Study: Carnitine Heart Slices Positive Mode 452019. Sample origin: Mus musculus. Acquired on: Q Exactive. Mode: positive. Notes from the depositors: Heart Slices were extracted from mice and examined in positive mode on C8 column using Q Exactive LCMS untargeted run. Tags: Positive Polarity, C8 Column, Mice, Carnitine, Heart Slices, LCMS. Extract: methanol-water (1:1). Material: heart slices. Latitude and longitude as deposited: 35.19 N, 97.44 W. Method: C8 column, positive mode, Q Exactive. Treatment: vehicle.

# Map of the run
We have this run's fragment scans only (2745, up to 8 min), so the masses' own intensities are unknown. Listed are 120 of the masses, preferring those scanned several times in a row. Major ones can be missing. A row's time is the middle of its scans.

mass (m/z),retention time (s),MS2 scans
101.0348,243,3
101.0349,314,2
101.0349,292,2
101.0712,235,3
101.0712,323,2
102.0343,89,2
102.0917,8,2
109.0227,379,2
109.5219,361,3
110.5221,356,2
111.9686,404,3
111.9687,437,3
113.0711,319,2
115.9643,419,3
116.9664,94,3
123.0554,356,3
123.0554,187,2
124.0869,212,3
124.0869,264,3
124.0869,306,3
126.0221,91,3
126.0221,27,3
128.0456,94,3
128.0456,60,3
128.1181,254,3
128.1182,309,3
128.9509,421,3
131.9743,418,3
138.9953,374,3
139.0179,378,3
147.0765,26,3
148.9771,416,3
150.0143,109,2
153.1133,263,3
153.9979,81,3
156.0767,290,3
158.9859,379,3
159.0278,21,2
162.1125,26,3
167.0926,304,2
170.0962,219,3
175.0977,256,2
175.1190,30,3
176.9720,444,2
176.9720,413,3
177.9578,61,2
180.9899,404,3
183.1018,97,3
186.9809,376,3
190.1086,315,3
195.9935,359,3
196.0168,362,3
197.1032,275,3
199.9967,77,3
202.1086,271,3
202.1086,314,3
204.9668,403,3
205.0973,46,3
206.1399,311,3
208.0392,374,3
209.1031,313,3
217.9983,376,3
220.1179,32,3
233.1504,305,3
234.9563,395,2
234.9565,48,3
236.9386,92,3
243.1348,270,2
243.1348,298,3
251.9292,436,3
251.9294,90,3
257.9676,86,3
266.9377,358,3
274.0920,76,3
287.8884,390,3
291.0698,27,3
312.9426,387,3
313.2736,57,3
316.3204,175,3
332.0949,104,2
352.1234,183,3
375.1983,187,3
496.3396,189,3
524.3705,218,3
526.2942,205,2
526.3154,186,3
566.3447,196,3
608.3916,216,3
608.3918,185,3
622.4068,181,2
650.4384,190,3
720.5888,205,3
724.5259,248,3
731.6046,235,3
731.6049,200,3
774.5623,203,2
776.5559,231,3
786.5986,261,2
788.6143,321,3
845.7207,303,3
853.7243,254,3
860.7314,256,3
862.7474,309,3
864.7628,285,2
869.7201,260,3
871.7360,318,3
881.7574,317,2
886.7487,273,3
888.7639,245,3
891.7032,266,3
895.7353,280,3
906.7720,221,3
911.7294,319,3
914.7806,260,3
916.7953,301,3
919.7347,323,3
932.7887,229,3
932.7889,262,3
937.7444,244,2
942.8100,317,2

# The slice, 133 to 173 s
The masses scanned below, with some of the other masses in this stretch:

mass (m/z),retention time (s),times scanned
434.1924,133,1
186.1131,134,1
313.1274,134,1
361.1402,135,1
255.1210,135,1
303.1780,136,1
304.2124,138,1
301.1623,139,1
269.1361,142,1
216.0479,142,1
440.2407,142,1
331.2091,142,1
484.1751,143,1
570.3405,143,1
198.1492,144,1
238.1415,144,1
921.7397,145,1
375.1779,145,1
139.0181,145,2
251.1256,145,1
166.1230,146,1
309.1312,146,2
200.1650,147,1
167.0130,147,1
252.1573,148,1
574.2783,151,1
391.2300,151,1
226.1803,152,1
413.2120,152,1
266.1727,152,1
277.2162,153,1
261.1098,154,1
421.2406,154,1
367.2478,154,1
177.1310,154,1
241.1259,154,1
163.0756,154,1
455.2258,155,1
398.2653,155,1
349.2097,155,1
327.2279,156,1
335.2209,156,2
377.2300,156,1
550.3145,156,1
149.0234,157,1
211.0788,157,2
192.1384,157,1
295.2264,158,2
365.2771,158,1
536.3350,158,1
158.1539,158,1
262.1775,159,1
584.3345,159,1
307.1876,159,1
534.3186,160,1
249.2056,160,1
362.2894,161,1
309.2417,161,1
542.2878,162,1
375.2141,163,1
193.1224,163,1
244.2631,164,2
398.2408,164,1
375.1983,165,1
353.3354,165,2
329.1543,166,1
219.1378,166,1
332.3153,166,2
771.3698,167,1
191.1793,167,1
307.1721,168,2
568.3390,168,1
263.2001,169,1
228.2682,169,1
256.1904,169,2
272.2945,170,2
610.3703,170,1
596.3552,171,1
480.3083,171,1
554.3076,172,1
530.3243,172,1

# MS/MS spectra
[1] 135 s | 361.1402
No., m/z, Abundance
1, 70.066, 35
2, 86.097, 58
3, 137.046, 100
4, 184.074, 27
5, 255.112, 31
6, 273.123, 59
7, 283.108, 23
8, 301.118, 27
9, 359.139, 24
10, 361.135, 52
Small ions: 86.097 C5H12N+, 70.066 C4H8N+. Often a marker: 70.066 (proline immonium); isomers are possible.

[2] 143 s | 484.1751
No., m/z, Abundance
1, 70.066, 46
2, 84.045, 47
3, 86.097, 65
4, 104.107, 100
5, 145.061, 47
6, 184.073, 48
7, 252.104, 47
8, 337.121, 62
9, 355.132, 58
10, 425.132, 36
Small ions: 145.061 C5H9N2O3+, 104.107 C5H14NO+, 86.097 C5H12N+, 84.045 C4H6NO+, 70.066 C4H8N+. Often a marker: 104.107 (choline), 84.045 (glutamate or glutamine fragment), 70.066 (proline immonium); isomers are possible.

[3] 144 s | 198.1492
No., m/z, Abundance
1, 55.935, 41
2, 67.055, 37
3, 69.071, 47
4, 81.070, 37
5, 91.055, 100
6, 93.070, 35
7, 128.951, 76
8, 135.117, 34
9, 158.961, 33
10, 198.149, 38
Ion formula C11H20NO2+; adduct and structure open. (p = 0.92).
Assigned peaks: m/z 67.055 C5H7+ (loss of C6H13NO2); m/z 69.071 C5H9+ (loss of C6H11NO2); m/z 81.070 C6H9+ (loss of C5H11NO2); m/z 91.055 C7H7+; m/z 93.070 C7H9+ (loss of C4H11NO2); m/z 135.117 C10H15+ (loss of CH5NO2); m/z 198.149 C11H20NO2+ precursor

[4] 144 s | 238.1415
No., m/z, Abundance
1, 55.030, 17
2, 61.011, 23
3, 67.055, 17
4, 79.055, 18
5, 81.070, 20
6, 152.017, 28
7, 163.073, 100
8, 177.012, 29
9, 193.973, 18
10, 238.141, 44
Ion formula C11H21NNaO3+; adduct and structure open. Another ion of the same compound would help confirm this. (p = 0.93).
Assigned peaks: m/z 67.055 C5H7+ (loss of C6H14NNaO3); m/z 79.055 C6H7+; m/z 81.070 C6H9+ (loss of C5H12NNaO3); m/z 163.073 C8H12NaO2+ (loss of C3H9NO); m/z 238.141 C11H21NNaO3+ precursor

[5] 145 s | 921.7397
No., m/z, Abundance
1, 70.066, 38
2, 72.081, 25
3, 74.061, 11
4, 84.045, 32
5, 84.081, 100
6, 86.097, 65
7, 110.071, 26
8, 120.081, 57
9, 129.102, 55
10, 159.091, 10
Small ions: 159.091 C10H11N2+, 120.081 C8H10N+, 110.071 C5H8N3+, 86.097 C5H12N+, 84.081 C5H10N+, 84.045 C4H6NO+, 74.061 C3H8NO+, 72.081 C4H10N+, 70.066 C4H8N+. Often a marker: 120.081 (phenylalanine immonium), 110.071 (histidine immonium), 86.097 (leucine or isoleucine immonium); isomers are possible.

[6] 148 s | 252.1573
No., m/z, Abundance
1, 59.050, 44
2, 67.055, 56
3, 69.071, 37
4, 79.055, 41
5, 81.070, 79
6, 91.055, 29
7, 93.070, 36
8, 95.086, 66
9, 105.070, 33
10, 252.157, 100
Ion formula C12H23NNaO3+; adduct and structure open. Another ion of the same compound would help confirm this. (p = 0.94).
Assigned peaks: m/z 59.050 C3H7O+ (loss of C9H16NNaO2); m/z 67.055 C5H7+ (loss of C7H16NNaO3); m/z 69.071 C5H9+ (loss of C7H14NNaO3); m/z 79.055 C6H7+; m/z 81.070 C6H9+ (loss of C6H14NNaO3); m/z 91.055 C7H7+; m/z 93.070 C7H9+; m/z 95.086 C7H11+ (loss of C5H12NNaO3); m/z 105.070 C8H9+; m/z 252.157 C12H23NNaO3+ precursor

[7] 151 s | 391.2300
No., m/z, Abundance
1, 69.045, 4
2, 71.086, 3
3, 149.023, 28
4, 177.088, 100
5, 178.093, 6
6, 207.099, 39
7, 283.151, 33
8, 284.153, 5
Best structure, with high confidence: Hexa(methoxymethyl)melamine, COCN(COC)c1nc(N(COC)COC)nc(N(COC)COC)n1 (C15H30N6O6, [M+H]+). (p = 0.91).
Chance of each structure for C15H30N6O6 [M+H]+: Hexa(methoxymethyl)melamine, COCN(COC)c1nc(N(COC)COC)nc(N(COC)COC)n1: 91%; other: 9%
Assigned peaks: m/z 149.023 C8H5O3+

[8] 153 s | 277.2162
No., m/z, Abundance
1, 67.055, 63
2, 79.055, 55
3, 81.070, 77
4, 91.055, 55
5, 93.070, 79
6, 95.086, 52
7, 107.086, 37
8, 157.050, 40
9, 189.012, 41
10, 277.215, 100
Small ions: 107.086 C8H11+, 95.086 C7H11+, 93.070 C7H9+, 91.055 C7H7+, 81.070 C6H9+, 79.055 C6H7+, 67.055 C5H7+. Often a marker: 91.055 (benzyl or tropylium); isomers are possible.

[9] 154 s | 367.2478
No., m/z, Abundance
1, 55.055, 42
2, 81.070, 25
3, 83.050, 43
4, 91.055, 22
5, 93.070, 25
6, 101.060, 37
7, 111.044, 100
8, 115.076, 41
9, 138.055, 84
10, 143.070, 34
Ion formula C21H35O5+; adduct and structure open. (p = 0.99).
Assigned peaks: m/z 55.055 C4H7+; m/z 81.070 C6H9+; m/z 83.050 C5H7O+; m/z 91.055 C7H7+; m/z 93.070 C7H9+; m/z 101.060 C5H9O2+; m/z 111.044 C6H7O2+; m/z 115.076 C6H11O2+; m/z 143.070 C7H11O3+

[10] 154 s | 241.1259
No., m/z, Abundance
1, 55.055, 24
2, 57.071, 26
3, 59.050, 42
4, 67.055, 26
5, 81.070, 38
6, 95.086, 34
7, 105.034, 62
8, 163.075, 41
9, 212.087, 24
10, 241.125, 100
Small ions: 95.086 C7H11+, 81.070 C6H9+, 67.055 C5H7+, 59.050 C3H7O+, 57.071 C4H9+, 55.055 C4H7+.

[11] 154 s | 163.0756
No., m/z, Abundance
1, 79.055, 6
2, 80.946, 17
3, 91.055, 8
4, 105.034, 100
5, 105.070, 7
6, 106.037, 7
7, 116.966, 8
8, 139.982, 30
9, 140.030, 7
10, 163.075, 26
Ion formula C10H11O2+; adduct and structure open. (p = 1.00).
Chance of each structure for C10H10O2 [M+H]+: Allyl benzoate, C=CCOC(=O)c1ccccc1: 48%; Benzoylacetone, CC(=O)CC(=O)c1ccccc1: 17%; other: 35%
Assigned peaks: m/z 79.055 C6H7+ (loss of C4H4O2); m/z 91.055 C7H7+ (loss of C3H4O2); m/z 105.034 C7H5O+ (loss of C3H6O); m/z 105.070 C8H9+ (loss of C2H2O2); m/z 163.075 C10H11O2+ precursor

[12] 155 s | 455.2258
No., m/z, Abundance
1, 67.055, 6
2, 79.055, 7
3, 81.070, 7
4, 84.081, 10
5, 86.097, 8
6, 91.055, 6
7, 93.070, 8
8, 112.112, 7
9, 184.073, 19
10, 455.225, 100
Small ions: 112.112 C7H14N+, 93.070 C7H9+, 91.055 C7H7+, 86.097 C5H12N+, 84.081 C5H10N+, 81.070 C6H9+, 79.055 C6H7+, 67.055 C5H7+. Often a marker: 91.055 (benzyl or tropylium), 84.081 (lysine or pipecolate immonium); isomers are possible.

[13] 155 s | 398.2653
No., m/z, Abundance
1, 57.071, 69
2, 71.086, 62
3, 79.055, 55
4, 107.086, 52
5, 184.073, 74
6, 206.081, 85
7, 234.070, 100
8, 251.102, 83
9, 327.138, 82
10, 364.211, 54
Small ions: 107.086 C8H11+, 79.055 C6H7+, 71.086 C5H11+, 57.071 C4H9+.

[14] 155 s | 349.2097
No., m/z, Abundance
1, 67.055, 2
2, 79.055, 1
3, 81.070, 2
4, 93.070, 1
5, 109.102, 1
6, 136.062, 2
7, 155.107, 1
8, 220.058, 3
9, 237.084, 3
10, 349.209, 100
Ion formula probably C17H30N2NaO4+. Another ion of the same compound would help confirm this. (p = 0.87).
Assigned peaks: m/z 67.055 C5H7+; m/z 79.055 C6H7+; m/z 81.070 C6H9+; m/z 93.070 C7H9+; m/z 109.102 C8H13+; m/z 136.062 C4H10NO4+; m/z 155.107 C9H15O2+ (loss of C8H15N2NaO2); m/z 220.058 C9H11NNaO4+ (loss of C8H19N); m/z 237.084 C9H14N2NaO4+ (loss of C8H16); m/z 349.209 C17H30N2NaO4+ precursor

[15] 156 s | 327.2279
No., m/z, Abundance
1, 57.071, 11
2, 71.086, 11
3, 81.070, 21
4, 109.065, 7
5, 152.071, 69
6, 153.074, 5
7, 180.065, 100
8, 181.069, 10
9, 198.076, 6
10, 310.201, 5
Likely formula C17H27NO4 ([M+NH4]+, ion C17H31N2O4+). (p = 0.84).
Assigned peaks: m/z 57.071 C4H9+; m/z 71.086 C5H11+; m/z 81.070 C6H9+; m/z 109.065 C7H9O+; m/z 152.071 C8H10NO2+ (loss of C9H21NO2); m/z 198.076 C9H12NO4+ (loss of C8H19N); m/z 310.201 C17H28NO4+ (loss of NH3)

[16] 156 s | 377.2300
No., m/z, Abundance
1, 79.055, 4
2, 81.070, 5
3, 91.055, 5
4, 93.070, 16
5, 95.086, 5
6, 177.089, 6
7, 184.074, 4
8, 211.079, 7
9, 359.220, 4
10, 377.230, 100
Neutral losses: H2O to 359.220. Small ions: 95.086 C7H11+, 93.070 C7H9+, 91.055 C7H7+, 81.070 C6H9+, 79.055 C6H7+. Often a marker: 91.055 (benzyl or tropylium); isomers are possible.

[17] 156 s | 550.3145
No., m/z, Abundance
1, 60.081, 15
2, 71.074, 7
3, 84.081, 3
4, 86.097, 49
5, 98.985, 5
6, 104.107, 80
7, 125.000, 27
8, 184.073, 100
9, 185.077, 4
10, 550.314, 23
Ion formula C26H49NO9P+; adduct and structure open. (p = 0.93). Likely class: Glycerophospholipids.
Assigned peaks: m/z 60.081 C3H10N+; m/z 86.097 C5H12N+; m/z 98.985 H4O4P+; m/z 104.107 C5H14NO+; m/z 125.000 C2H6O4P+; m/z 184.073 C5H15NO4P+; m/z 550.314 C26H49NO9P+ precursor

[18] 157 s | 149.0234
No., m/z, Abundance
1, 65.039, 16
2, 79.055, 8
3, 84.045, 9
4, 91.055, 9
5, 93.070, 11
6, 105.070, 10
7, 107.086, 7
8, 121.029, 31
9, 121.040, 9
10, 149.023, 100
Ion formula probably C8H5O3+.

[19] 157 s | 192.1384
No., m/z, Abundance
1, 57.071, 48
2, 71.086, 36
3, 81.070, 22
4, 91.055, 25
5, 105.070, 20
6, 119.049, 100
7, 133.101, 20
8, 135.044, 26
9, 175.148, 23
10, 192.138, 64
Ion formula probably C12H18NO+. (p = 0.84).
Assigned peaks: m/z 57.071 C4H9+ (loss of C8H9NO); m/z 71.086 C5H11+ (loss of C7H7NO); m/z 81.070 C6H9+ (loss of C6H9NO); m/z 91.055 C7H7+ (loss of C5H11NO); m/z 105.070 C8H9+ (loss of C4H9NO); m/z 119.049 C8H7O+ (loss of C4H11N); m/z 133.101 C10H13+ (loss of C2H5NO); m/z 192.138 C12H18NO+ precursor

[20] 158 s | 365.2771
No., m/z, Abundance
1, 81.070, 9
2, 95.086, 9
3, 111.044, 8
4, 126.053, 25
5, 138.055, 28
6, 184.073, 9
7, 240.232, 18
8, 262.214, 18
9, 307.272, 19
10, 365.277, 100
Small ions: 111.044 C6H7O2+, 95.086 C7H11+, 81.070 C6H9+.

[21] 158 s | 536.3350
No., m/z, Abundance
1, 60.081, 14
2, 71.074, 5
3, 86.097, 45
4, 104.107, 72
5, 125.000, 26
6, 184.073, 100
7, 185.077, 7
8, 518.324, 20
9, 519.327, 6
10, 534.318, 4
Likely formula C26H50NO8P ([M+H]+, ion C26H51NO8P+). (p = 0.98). Likely class: Glycerophospholipids.
Assigned peaks: m/z 60.081 C3H10N+; m/z 86.097 C5H12N+; m/z 104.107 C5H14NO+; m/z 125.000 C2H6O4P+; m/z 184.073 C5H15NO4P+; m/z 518.324 C26H49NO7P+ (loss of H2O)

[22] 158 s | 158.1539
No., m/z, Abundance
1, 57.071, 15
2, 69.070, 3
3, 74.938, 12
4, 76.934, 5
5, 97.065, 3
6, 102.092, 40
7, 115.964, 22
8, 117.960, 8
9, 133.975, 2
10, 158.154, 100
Likely formula C9H19NO ([M+H]+, ion C9H20NO+). (p = 0.85).
Assigned peaks: m/z 57.071 C4H9+ (loss of C5H11NO); m/z 69.070 C5H9+ (loss of C4H11NO); m/z 102.092 C5H12NO+ (loss of C4H8); m/z 158.154 C9H20NO+ precursor

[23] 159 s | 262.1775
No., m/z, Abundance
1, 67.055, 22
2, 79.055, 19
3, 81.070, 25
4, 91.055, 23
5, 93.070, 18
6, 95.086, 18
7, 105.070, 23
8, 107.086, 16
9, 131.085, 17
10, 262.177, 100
Ion formula C14H25NNaO2+; adduct and structure open. Another ion of the same compound would help confirm this. (p = 0.96).
Assigned peaks: m/z 67.055 C5H7+ (loss of C9H18NNaO2); m/z 79.055 C6H7+ (loss of C8H18NNaO2); m/z 81.070 C6H9+ (loss of C8H16NNaO2); m/z 91.055 C7H7+; m/z 93.070 C7H9+ (loss of C7H16NNaO2); m/z 95.086 C7H11+ (loss of C7H14NNaO2); m/z 105.070 C8H9+; m/z 107.086 C8H11+ (loss of C6H14NNaO2); m/z 131.085 C10H11+; m/z 262.177 C14H25NNaO2+ precursor

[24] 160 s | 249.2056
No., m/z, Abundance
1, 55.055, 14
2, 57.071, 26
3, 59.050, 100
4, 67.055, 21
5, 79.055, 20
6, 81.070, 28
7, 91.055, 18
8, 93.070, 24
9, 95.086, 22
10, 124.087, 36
Likely formula C13H28O4 ([M+H]+, ion C13H29O4+). (p = 0.90). Likely class: Organooxygen compounds. This scan alone may not settle the call.
Assigned peaks: m/z 55.055 C4H7+; m/z 57.071 C4H9+ (loss of C9H20O4); m/z 59.050 C3H7O+ (loss of C10H22O3); m/z 67.055 C5H7+; m/z 79.055 C6H7+; m/z 81.070 C6H9+; m/z 91.055 C7H7+; m/z 93.070 C7H9+; m/z 95.086 C7H11+

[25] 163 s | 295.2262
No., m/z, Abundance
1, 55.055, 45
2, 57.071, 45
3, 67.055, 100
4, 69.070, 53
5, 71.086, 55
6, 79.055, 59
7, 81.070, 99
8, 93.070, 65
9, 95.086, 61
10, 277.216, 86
C18H30O3, seen as [M+H]+: FA 18:3;O.
Assigned peaks: m/z 55.055 C4H7+; m/z 57.071 C4H9+; m/z 67.055 C5H7+; m/z 69.070 C5H9+; m/z 71.086 C5H11+; m/z 79.055 C6H7+; m/z 81.070 C6H9+; m/z 93.070 C7H9+; m/z 95.086 C7H11+

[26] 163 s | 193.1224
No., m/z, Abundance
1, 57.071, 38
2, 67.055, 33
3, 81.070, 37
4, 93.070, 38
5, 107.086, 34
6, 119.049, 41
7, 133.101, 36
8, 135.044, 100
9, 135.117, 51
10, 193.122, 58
Ion formula C12H17O2+; adduct and structure open. (p = 0.99).
Assigned peaks: m/z 57.071 C4H9+ (loss of C8H8O2); m/z 67.055 C5H7+ (loss of C7H10O2); m/z 81.070 C6H9+ (loss of C6H8O2); m/z 93.070 C7H9+ (loss of C5H8O2); m/z 107.086 C8H11+ (loss of C4H6O2); m/z 119.049 C8H7O+ (loss of C4H10O); m/z 133.101 C10H13+ (loss of C2H4O2); m/z 135.044 C8H7O2+ (loss of C4H10); m/z 135.117 C10H15+ (loss of C2H2O2); m/z 193.122 C12H17O2+ precursor

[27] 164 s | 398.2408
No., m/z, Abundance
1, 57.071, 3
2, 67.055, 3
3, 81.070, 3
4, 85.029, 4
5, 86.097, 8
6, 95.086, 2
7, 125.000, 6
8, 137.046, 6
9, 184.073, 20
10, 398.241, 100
Small ions: 137.046 C5H5N4O+, 95.086 C7H11+, 86.097 C5H12N+, 85.029 C4H5O2+, 81.070 C6H9+, 67.055 C5H7+, 57.071 C4H9+.

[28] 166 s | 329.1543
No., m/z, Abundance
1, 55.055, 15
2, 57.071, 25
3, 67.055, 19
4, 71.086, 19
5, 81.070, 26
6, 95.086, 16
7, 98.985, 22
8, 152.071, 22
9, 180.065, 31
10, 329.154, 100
Small ions: 95.086 C7H11+, 81.070 C6H9+, 71.086 C5H11+, 67.055 C5H7+, 57.071 C4H9+, 55.055 C4H7+.

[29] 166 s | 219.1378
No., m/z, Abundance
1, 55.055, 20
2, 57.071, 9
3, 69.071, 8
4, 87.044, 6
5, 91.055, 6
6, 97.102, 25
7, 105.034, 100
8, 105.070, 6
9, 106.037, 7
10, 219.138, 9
Ion formula C14H19O2+; adduct and structure open. (p = 0.99). Likely class: Benzene and substituted derivatives.
Assigned peaks: m/z 55.055 C4H7+ (loss of C10H12O2); m/z 57.071 C4H9+ (loss of C10H10O2); m/z 69.071 C5H9+ (loss of C9H10O2); m/z 87.044 C4H7O2+ (loss of C10H12); m/z 91.055 C7H7+ (loss of C7H12O2); m/z 97.102 C7H13+ (loss of C7H6O2); m/z 105.034 C7H5O+ (loss of C7H14O); m/z 105.070 C8H9+ (loss of C6H10O2); m/z 219.138 C14H19O2+ precursor

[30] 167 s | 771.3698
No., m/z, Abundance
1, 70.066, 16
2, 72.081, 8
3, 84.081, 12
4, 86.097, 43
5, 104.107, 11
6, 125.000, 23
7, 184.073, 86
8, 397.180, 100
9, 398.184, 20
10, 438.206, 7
Small ions: 104.107 C5H14NO+, 86.097 C5H12N+, 84.081 C5H10N+, 72.081 C4H10N+, 70.066 C4H8N+. Often a marker: 70.066 (proline immonium); isomers are possible.

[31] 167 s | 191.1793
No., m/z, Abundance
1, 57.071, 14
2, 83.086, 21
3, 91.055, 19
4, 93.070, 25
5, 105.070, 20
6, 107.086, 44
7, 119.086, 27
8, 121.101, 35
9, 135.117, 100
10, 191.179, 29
Ion formula C14H23+; adduct and structure open. (p = 1.00).
Assigned peaks: m/z 57.071 C4H9+ (loss of C10H14); m/z 83.086 C6H11+ (loss of C8H12); m/z 91.055 C7H7+ (loss of C7H16); m/z 93.070 C7H9+ (loss of C7H14); m/z 105.070 C8H9+ (loss of C6H14); m/z 107.086 C8H11+ (loss of C6H12); m/z 119.086 C9H11+ (loss of C5H12); m/z 121.101 C9H13+ (loss of C5H10); m/z 135.117 C10H15+ (loss of C4H8); m/z 191.179 C14H23+ precursor

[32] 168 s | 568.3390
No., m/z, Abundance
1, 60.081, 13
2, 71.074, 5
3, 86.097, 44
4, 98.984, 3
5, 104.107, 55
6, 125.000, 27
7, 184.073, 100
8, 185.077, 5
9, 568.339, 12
[M+H]+ of LPC 22:6, C30H50NO7P (rule-based lipid annotation).
Assigned peaks: m/z 60.081 C3H10N+; m/z 86.097 C5H12N+; m/z 104.107 C5H14NO+; m/z 125.000 C2H6O4P+; m/z 184.073 C5H15NO4P+; m/z 568.339 C30H51NO7P+ precursor

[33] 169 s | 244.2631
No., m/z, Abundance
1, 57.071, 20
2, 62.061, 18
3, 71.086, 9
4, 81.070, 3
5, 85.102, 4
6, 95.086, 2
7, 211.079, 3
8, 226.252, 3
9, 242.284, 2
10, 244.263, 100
Ion formula C15H34NO+; adduct and structure open. (p = 1.00).
Assigned peaks: m/z 57.071 C4H9+ (loss of C11H25NO); m/z 62.061 C2H8NO+ (loss of C13H26); m/z 71.086 C5H11+ (loss of C10H23NO); m/z 81.070 C6H9+; m/z 85.102 C6H13+ (loss of C9H21NO); m/z 95.086 C7H11+; m/z 244.263 C15H34NO+ precursor

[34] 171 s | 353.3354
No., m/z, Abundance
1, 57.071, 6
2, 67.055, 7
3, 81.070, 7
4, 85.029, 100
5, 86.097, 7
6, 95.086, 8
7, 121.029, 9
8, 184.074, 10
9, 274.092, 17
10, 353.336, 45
Small ions: 95.086 C7H11+, 86.097 C5H12N+, 85.029 C4H5O2+, 81.070 C6H9+, 67.055 C5H7+, 57.071 C4H9+.

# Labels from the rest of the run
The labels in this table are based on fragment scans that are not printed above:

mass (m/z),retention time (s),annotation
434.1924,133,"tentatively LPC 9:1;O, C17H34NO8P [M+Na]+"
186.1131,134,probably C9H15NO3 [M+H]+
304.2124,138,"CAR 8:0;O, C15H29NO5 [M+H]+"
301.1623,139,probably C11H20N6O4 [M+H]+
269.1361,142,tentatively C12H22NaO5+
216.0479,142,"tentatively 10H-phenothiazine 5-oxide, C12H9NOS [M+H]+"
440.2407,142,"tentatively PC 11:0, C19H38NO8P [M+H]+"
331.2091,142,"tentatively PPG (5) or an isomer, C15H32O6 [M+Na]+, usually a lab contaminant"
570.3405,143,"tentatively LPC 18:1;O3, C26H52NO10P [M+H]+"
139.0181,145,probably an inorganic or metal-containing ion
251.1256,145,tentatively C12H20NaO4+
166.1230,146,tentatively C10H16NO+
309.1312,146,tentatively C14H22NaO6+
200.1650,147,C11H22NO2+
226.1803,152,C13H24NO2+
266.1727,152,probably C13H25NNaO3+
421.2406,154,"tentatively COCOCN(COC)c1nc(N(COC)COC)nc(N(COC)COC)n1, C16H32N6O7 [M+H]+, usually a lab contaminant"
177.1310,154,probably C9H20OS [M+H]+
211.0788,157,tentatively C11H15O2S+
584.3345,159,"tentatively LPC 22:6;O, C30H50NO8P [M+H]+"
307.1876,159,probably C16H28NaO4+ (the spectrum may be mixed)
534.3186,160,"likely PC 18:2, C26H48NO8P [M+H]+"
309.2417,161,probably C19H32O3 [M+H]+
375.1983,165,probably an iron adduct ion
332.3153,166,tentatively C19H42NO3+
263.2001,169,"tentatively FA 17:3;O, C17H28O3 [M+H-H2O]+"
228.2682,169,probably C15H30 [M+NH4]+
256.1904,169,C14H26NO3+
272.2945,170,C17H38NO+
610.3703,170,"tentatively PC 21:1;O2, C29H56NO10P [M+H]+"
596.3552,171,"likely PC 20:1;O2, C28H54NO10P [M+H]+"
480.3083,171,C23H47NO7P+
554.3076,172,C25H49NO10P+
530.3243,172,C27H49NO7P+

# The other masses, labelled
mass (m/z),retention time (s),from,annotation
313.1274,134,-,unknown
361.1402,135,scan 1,unknown
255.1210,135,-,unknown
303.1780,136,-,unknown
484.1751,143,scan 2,unknown
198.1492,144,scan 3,C11H20NO2+
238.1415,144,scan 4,probably C11H21NNaO3+
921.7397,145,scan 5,unknown
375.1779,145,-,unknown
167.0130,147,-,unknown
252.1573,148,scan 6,probably C12H23NNaO3+
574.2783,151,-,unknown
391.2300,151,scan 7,"Hexa(methoxymethyl)melamine, C15H30N6O6 [M+H]+, usually a lab contaminant"
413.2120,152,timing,"probably [M+Na]+ of the molecule that gives 391.2300 (Hexa(methoxymethyl)melamine), usually a lab contaminant"
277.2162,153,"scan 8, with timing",probably [M+H-H2O]+ of the molecule that gives 295.2264 (putatively FA 18:3;O)
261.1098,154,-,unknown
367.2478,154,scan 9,C21H35O5+
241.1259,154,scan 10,unknown
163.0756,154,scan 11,C10H11O2+
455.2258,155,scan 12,unknown
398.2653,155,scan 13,unknown
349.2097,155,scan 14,tentatively C17H30N2NaO4+
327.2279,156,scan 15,probably C17H27NO4 [M+NH4]+
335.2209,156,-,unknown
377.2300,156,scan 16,unknown
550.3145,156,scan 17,C26H49NO9P+
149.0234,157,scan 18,tentatively C8H5O3+
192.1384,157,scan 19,tentatively C12H18NO+
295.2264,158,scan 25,"putatively FA 18:3;O, C18H30O3 [M+H]+"
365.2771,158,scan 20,unknown
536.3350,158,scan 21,probably C26H50NO8P [M+H]+
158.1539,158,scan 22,probably C9H19NO [M+H]+
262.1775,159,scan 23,probably C14H25NNaO2+
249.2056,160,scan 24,probably C13H28O4 [M+H]+
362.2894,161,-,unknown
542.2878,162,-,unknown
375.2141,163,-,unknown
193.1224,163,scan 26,C12H17O2+
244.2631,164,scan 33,C15H34NO+
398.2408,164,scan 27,unknown
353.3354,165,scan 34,unknown
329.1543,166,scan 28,unknown
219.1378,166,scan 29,C14H19O2+
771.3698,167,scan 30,unknown
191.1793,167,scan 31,C14H23+
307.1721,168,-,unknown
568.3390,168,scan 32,"LPC 22:6, C30H50NO7P [M+H]+"

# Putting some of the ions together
- At 151 s, 2 masses probably come from one molecule, Hexa(methoxymethyl)melamine (C15H30N6O6), usually a lab contaminant: 391.2300 [M+H]+ and 413.2120 [M+Na]+.
- At 158 s, 2 masses probably come from one molecule, putatively FA 18:3;O (C18H30O3): 295.2264 [M+H]+ and 277.2162 [M+H-H2O]+.